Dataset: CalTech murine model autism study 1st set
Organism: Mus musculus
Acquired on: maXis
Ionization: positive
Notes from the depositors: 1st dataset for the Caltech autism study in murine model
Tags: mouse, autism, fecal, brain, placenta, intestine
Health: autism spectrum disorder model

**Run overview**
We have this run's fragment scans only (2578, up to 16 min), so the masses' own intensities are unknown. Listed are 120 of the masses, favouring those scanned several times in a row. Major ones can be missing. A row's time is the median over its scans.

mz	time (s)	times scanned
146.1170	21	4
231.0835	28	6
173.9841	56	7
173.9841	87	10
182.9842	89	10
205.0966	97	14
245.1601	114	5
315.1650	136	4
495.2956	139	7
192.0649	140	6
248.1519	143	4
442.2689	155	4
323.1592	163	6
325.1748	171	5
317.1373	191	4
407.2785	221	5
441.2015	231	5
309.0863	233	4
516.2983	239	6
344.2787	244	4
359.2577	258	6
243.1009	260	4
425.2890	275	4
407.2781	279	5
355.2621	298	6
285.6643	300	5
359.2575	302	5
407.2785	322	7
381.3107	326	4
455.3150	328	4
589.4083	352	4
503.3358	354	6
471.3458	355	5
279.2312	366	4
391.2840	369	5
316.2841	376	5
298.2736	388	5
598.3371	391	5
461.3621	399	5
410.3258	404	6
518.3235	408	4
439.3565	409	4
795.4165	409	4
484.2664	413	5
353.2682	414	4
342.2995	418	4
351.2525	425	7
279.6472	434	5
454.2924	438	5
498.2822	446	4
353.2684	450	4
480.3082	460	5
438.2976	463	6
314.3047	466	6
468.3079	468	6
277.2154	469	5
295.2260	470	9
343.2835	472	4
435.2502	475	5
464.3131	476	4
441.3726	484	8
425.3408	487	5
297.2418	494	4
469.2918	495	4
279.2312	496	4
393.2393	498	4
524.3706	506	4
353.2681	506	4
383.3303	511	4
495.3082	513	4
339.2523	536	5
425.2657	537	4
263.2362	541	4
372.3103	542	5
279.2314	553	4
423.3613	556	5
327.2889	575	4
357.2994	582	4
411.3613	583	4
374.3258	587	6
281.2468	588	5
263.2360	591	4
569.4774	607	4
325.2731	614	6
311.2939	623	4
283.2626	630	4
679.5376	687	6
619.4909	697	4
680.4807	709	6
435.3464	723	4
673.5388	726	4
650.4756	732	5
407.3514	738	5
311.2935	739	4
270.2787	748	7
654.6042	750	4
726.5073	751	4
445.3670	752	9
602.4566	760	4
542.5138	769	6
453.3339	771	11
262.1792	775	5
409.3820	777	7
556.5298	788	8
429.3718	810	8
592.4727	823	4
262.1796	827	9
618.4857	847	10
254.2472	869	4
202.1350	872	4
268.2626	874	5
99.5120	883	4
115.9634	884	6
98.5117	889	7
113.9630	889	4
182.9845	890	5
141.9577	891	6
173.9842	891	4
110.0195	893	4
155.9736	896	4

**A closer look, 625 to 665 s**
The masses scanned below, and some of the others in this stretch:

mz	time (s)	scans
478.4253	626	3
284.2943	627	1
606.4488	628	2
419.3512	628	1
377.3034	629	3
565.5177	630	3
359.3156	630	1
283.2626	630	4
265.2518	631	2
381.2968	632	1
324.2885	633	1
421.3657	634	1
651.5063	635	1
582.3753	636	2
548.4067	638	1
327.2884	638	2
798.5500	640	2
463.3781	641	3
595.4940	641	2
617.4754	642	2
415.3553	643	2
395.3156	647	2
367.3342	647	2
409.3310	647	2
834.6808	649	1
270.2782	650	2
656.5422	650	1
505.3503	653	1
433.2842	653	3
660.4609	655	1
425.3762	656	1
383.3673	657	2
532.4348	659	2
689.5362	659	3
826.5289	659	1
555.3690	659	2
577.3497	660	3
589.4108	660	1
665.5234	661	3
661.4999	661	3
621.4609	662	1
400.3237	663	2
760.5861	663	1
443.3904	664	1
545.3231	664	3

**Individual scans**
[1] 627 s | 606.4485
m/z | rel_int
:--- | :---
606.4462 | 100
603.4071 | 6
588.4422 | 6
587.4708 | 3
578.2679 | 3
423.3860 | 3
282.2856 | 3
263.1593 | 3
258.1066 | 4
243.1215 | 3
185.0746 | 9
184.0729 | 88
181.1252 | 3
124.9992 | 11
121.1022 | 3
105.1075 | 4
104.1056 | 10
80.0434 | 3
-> Level 3: LPC 24:1 | C32H64NO7P | [M+H]+.
Peak formulas, by exact mass: 104.1056 = C5H14NO+; 124.9992 = C2H6O4P+; 184.0729 = C5H15NO4P+; 606.4462 = C32H65NO7P+ precursor

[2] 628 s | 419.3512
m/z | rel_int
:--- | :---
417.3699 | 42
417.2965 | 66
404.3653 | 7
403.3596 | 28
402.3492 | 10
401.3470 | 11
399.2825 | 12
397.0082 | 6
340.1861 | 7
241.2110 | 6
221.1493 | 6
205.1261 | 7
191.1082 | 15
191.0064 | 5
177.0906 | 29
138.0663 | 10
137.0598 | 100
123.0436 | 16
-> Ion formula probably C27H47O3+.

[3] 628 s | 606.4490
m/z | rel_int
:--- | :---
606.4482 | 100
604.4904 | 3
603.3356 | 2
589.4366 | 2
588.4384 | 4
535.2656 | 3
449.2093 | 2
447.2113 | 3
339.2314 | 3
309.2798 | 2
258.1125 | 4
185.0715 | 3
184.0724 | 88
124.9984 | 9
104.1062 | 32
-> Fragments are those of a lysophosphatidylcholine. Mass fits LPC 24:1, C32H64NO7P, as [M+H]+.
Peak formulas, by exact mass: 104.1062 = C5H14NO+; 124.9984 = C2H6O4P+; 184.0724 = C5H15NO4P+; 588.4384 = C32H63NO6P+ (H2O lost); 606.4482 = C32H65NO7P+ precursor

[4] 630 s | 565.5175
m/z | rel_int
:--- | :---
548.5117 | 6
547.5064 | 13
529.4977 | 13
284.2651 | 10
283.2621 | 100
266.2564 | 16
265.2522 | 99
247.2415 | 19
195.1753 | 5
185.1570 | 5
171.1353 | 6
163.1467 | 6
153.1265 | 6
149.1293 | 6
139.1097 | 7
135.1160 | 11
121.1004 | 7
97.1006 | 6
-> Ion formula C36H69O4+; adduct and structure open. Estimated probability 1.00. Class: Fatty Acyls.
Peak formulas, by exact mass: 97.1006 = C7H13+; 121.1004 = C9H13+; 135.1160 = C10H15+; 153.1265 = C10H17O+; 163.1467 = C12H19+; 247.2415 = C18H31+; 265.2522 = C18H33O+; 283.2621 = C18H35O2+; 529.4977 = C36H65O2+ (2 H2O lost); 547.5064 = C36H67O3+ (H2O lost)

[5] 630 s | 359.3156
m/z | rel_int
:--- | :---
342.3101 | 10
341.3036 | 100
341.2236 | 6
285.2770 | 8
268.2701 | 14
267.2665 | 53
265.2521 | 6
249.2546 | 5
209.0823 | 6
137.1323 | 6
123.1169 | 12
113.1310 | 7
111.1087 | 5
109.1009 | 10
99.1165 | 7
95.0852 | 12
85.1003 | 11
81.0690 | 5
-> Probably MG 18:0, C21H42O4, as [M+H]+. Estimated probability 0.85.
Peak formulas, by exact mass: 81.0690 = C6H9+; 85.1003 = C6H13+; 95.0852 = C7H11+; 99.1165 = C7H15+; 109.1009 = C8H13+; 123.1169 = C9H15+; 137.1323 = C10H17+; 265.2521 = C18H33O+; 267.2665 = C18H35O+ (C3H8O3 lost); 285.2770 = C18H37O2+ (C3H6O2 lost); 341.3036 = C21H41O3+ (H2O lost)

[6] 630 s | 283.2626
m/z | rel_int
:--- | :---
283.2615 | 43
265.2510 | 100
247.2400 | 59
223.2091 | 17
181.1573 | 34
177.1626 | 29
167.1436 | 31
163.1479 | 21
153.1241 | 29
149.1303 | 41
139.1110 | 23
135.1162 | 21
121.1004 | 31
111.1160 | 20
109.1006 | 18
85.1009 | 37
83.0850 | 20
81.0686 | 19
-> Ion formula C18H35O2+; adduct and structure open. Estimated probability 1.00.
Peak formulas, by exact mass: 81.0686 = C6H9+; 83.0850 = C6H11+; 85.1009 = C6H13+; 109.1006 = C8H13+; 111.1160 = C8H15+; 121.1004 = C9H13+; 135.1162 = C10H15+; 139.1110 = C9H15O+; 181.1573 = C12H21O+; 247.2400 = C18H31+ (2 H2O lost); 265.2510 = C18H33O+ (H2O lost); 283.2615 = C18H35O2+ precursor

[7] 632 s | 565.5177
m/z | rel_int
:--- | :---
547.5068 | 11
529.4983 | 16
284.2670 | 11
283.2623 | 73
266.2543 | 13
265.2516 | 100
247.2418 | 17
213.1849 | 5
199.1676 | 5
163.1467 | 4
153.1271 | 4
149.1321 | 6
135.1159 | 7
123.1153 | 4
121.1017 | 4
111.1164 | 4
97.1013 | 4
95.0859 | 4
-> Ion formula C36H69O4+; adduct and structure open. Estimated probability 1.00. Class: Fatty Acyls.
Peak formulas, by exact mass: 95.0859 = C7H11+; 97.1013 = C7H13+; 135.1159 = C10H15+; 149.1321 = C11H17+; 153.1271 = C10H17O+; 163.1467 = C12H19+; 199.1676 = C12H23O2+; 213.1849 = C13H25O2+; 247.2418 = C18H31+; 265.2516 = C18H33O+; 283.2623 = C18H35O2+; 547.5068 = C36H67O3+ (H2O lost)

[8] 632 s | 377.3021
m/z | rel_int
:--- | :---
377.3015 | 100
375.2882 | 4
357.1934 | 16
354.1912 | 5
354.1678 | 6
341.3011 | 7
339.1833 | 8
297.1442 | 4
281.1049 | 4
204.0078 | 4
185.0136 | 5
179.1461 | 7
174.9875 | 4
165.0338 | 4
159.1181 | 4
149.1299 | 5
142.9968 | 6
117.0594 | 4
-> Ion formula probably C22H42NaO3+. Another ion of the same compound would help confirm this.

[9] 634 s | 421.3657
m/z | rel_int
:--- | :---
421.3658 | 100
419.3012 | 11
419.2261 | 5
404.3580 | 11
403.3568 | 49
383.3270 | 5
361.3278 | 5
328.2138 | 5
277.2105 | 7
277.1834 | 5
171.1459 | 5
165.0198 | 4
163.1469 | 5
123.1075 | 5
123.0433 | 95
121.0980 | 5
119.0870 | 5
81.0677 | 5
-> Likely formula C27H48O3 ([M+H]+, ion C27H49O3+). Estimated probability 0.72.
Peak formulas, by exact mass: 123.0433 = C7H7O2+; 163.1469 = C12H19+; 403.3568 = C27H47O2+ (H2O lost); 421.3658 = C27H49O3+ precursor

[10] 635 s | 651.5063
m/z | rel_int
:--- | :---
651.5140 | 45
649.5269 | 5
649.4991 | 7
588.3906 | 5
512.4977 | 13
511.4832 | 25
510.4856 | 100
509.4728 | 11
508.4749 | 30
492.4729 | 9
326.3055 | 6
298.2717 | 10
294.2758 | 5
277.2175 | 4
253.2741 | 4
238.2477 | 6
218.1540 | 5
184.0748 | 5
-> Ion formula probably C34H72N2O7P+. Estimated probability 0.56.
Peak formulas, by exact mass: 184.0748 = C12H10NO+; 218.1540 = C14H20NO+; 298.2717 = C18H36NO2+; 510.4856 = C32H64NO3+

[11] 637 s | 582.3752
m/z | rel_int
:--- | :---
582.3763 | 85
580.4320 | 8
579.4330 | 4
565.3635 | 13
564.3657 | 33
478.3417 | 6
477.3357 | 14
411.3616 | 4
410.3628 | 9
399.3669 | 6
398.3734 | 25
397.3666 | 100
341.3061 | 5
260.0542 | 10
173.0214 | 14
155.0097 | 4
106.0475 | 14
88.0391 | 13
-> Tentatively the lipid LPS 22:0 (C28H56NO9P, [M+H]+). Estimated probability 0.68.
Peak formulas, by exact mass: 88.0391 = C3H6NO2+; 155.0097 = C3H8O5P+; 397.3666 = C25H49O3+; 564.3657 = C28H55NO8P+ (H2O lost); 582.3763 = C28H57NO9P+ precursor

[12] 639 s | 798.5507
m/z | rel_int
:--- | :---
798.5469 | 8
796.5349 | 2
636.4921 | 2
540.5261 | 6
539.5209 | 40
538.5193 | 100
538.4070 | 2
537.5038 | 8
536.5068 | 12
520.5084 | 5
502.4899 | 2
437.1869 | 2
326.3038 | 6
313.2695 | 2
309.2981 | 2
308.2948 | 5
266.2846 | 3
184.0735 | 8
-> Ion formula C40H81NO12P+; adduct and structure open. Estimated probability 0.96. Class: Sphingolipids.
Peak formulas, by exact mass: 184.0735 = C5H15NO4P+; 326.3038 = C20H40NO2+; 520.5084 = C34H66NO2+; 798.5469 = C40H81NO12P+ precursor

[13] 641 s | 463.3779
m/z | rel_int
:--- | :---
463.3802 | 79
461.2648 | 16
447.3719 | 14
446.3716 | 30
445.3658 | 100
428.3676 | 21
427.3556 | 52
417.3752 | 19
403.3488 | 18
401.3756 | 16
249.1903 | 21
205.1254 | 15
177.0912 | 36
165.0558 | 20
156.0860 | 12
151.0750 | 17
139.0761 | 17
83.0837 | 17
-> Losses from the precursor: H2O to 445.3658, 2 H2O to 427.3556. By mass alone: 151.0750 C9H11O2+.

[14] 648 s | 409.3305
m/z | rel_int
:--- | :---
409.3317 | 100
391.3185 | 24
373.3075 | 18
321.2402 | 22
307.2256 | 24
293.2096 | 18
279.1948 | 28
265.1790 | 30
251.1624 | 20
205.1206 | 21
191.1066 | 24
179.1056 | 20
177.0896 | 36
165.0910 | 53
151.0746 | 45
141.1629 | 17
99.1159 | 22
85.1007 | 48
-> Losses from the precursor: H2O to 391.3185. By mass alone: 165.0910 C10H13O2+, 141.1629 C10H21+, 99.1159 C7H15+, 85.1007 C6H13+.

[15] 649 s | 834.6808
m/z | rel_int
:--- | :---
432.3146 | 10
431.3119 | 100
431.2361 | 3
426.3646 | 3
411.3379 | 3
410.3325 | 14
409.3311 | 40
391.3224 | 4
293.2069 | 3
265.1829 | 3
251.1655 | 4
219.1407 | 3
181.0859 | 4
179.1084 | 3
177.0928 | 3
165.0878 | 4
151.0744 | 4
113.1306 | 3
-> Tentatively the lipid HexCer 42:1;O2 (C48H93NO8, [M+Na]+). Another ion of the same compound would help confirm this. Estimated probability 0.58.
Peak formulas, by exact mass: 181.0859 = C10H13O3+; 409.3311 = C25H45O4+; 431.3119 = C25H44NaO4+

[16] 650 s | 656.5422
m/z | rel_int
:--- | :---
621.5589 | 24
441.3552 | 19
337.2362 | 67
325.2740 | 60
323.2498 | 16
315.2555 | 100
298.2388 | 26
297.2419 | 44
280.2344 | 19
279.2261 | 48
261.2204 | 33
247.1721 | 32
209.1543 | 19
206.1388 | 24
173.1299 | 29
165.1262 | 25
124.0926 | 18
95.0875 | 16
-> Ion formula probably C38H74NO7+. A better scan would help confirm this.

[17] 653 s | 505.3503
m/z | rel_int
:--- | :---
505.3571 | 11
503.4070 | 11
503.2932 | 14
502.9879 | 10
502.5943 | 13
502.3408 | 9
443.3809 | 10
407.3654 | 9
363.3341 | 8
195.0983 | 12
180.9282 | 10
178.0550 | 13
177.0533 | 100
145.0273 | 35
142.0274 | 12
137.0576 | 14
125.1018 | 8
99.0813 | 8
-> Ion formula probably C30H49O6+. Estimated probability 0.81.
Peak formulas, by exact mass: 145.0273 = C9H5O2+; 177.0533 = C10H9O3+

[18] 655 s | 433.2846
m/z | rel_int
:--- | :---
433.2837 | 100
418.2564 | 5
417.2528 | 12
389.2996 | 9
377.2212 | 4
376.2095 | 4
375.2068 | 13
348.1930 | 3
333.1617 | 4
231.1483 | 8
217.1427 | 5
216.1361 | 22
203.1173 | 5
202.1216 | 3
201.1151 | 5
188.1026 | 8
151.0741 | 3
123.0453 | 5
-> Likely formula C28H36N2O2 ([M+H]+, ion C28H37N2O2+).

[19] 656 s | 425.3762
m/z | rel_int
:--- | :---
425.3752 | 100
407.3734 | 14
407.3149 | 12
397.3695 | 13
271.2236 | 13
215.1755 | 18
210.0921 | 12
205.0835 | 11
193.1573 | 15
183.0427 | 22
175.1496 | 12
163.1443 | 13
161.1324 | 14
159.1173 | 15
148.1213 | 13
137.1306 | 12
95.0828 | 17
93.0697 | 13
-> Ion formula probably C30H49O+.

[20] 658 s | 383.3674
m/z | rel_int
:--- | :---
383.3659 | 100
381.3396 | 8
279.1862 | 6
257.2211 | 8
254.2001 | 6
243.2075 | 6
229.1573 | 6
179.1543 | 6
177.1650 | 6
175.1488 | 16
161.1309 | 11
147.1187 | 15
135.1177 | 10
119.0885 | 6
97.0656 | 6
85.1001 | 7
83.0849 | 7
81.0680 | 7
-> Ion formula probably C28H47+. A better scan would help confirm this.

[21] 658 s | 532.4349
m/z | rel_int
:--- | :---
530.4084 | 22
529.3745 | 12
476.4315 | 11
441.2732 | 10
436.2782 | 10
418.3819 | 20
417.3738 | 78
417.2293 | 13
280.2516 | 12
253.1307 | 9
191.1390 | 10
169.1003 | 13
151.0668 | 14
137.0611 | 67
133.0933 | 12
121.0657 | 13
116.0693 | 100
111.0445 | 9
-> Ion formula probably C33H58NO4+.

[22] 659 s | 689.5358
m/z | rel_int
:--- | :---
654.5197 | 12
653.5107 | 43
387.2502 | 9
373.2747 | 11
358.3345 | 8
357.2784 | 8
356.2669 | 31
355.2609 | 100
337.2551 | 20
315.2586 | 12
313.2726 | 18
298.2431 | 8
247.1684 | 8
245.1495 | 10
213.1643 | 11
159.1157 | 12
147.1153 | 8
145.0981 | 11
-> Likely formula C42H72O7 ([M+H]+, ion C42H73O7+). A better scan would help confirm this. Estimated probability 0.72.
Peak formulas, by exact mass: 147.1153 = C11H15+; 159.1157 = C12H15+; 247.1684 = C16H23O2+; 313.2726 = C19H37O3+; 355.2609 = C24H35O2+; 357.2784 = C24H37O2+; 387.2502 = C24H35O4+; 653.5107 = C42H69O5+ (2 H2O lost); 654.5197 = C42H70O5+•

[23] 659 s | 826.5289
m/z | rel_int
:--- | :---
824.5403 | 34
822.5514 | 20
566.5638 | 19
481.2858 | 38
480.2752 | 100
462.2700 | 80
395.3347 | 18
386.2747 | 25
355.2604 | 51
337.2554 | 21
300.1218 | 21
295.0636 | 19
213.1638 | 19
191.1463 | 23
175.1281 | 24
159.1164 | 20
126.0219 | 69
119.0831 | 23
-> By mass alone: 159.1164 C12H15+.

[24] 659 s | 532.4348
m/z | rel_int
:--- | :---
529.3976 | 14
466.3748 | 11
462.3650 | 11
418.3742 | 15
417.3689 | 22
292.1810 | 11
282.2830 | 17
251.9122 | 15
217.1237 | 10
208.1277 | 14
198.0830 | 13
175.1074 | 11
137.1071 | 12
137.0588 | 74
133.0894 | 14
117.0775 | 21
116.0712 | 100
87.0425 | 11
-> Ion formula probably C33H58NO4+.

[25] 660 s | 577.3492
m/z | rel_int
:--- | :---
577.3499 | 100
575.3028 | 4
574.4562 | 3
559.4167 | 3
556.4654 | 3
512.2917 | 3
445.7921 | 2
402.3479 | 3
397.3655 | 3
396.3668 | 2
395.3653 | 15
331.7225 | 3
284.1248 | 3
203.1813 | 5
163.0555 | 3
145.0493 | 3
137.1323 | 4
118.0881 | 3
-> By mass alone: 137.1323 C10H17+.

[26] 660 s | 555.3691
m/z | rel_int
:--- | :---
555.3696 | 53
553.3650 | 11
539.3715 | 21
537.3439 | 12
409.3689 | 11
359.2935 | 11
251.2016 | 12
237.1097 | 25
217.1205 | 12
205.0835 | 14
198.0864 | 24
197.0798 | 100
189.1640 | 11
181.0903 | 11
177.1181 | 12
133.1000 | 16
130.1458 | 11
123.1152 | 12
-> By mass alone: 133.1000 C10H13+.

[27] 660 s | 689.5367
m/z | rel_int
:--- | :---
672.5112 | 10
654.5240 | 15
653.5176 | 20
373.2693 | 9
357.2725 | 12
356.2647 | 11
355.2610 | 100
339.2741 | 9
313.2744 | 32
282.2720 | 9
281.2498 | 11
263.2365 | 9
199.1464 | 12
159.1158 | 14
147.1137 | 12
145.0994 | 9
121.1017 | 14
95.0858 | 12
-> Likely formula C42H72O7 ([M+H]+, ion C42H73O7+). A better scan would help confirm this. Estimated probability 0.71.
Peak formulas, by exact mass: 95.0858 = C7H11+; 159.1158 = C12H15+; 199.1464 = C15H19+; 263.2365 = C18H31O+; 355.2610 = C24H35O2+

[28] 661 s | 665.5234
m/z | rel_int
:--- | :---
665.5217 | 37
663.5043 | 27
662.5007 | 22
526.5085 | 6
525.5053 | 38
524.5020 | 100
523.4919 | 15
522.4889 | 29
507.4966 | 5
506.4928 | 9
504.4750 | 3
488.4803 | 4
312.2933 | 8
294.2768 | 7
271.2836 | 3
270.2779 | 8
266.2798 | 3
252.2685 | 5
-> Tentatively the lipid PE-Cer 33:0;O3 (C35H73N2O7P, [M+H]+). Estimated probability 0.56.
Peak formulas, by exact mass: 252.2685 = C17H34N+; 270.2779 = C17H36NO+; 294.2768 = C19H36NO+; 506.4928 = C33H64NO2+; 524.5020 = C33H66NO3+; 665.5217 = C35H74N2O7P+ precursor

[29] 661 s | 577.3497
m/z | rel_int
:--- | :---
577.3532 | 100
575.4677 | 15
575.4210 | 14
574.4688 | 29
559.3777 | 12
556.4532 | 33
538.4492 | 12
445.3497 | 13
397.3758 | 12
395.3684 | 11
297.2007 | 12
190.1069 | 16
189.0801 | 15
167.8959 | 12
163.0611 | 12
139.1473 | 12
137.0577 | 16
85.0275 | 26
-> By mass alone: 139.1473 C10H19+, 85.0275 C4H5O2+.

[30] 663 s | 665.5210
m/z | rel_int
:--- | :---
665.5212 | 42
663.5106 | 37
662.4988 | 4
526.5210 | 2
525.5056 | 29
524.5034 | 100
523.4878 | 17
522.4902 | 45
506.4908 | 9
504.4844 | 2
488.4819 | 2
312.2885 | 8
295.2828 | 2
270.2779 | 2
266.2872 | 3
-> Tentatively the lipid PE-Cer 33:0;O3 (C35H73N2O7P, [M+H]+). Estimated probability 0.57.
Peak formulas, by exact mass: 312.2885 = C19H38NO2+; 506.4908 = C33H64NO2+; 524.5034 = C33H66NO3+; 665.5212 = C35H74N2O7P+ precursor

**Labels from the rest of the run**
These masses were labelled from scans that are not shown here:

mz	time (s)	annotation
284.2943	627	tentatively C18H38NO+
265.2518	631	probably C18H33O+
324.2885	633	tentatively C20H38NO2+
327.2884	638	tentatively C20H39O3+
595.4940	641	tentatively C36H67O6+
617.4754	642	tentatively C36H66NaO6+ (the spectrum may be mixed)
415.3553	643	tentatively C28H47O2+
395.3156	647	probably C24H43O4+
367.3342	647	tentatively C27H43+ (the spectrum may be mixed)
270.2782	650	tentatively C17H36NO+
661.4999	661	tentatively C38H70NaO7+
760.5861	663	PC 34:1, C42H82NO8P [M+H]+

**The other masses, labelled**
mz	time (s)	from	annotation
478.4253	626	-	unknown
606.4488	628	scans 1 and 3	LPC 24:1, C32H64NO7P [M+H]+
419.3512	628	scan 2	tentatively C27H47O3+
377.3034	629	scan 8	tentatively C22H42NaO3+
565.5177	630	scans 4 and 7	C36H69O4+
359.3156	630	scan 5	likely MG 18:0, C21H42O4 [M+H]+
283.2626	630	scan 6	C18H35O2+
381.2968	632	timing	probably [M+Na]+ of the molecule that gives 359.3156 (likely MG 18:0)
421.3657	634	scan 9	probably C27H48O3 [M+H]+
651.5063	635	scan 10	tentatively C34H72N2O7P+
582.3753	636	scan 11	tentatively LPS 22:0, C28H56NO9P [M+H]+
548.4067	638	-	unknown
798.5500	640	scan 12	C40H81NO12P+
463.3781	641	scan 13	unknown
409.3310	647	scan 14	unknown
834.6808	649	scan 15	tentatively HexCer 42:1;O2, C48H93NO8 [M+Na]+
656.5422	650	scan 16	tentatively C38H74NO7+
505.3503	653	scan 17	tentatively C30H49O6+
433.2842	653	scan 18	probably C28H36N2O2 [M+H]+
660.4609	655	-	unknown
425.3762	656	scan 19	tentatively C30H49O+
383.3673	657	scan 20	tentatively C28H47+
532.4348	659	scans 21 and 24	tentatively C33H58NO4+
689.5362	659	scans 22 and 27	probably C42H72O7 [M+H]+
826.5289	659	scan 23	unknown
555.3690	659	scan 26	unknown
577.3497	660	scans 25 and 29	unknown
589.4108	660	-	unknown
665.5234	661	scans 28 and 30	tentatively PE-Cer 33:0;O3, C35H73N2O7P [M+H]+
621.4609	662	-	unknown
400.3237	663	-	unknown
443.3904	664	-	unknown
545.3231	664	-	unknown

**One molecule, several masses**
- At 630 s, 2 masses probably come from one molecule, likely MG 18:0 (C21H42O4): 359.3156 [M+H]+ and 381.2968 [M+Na]+.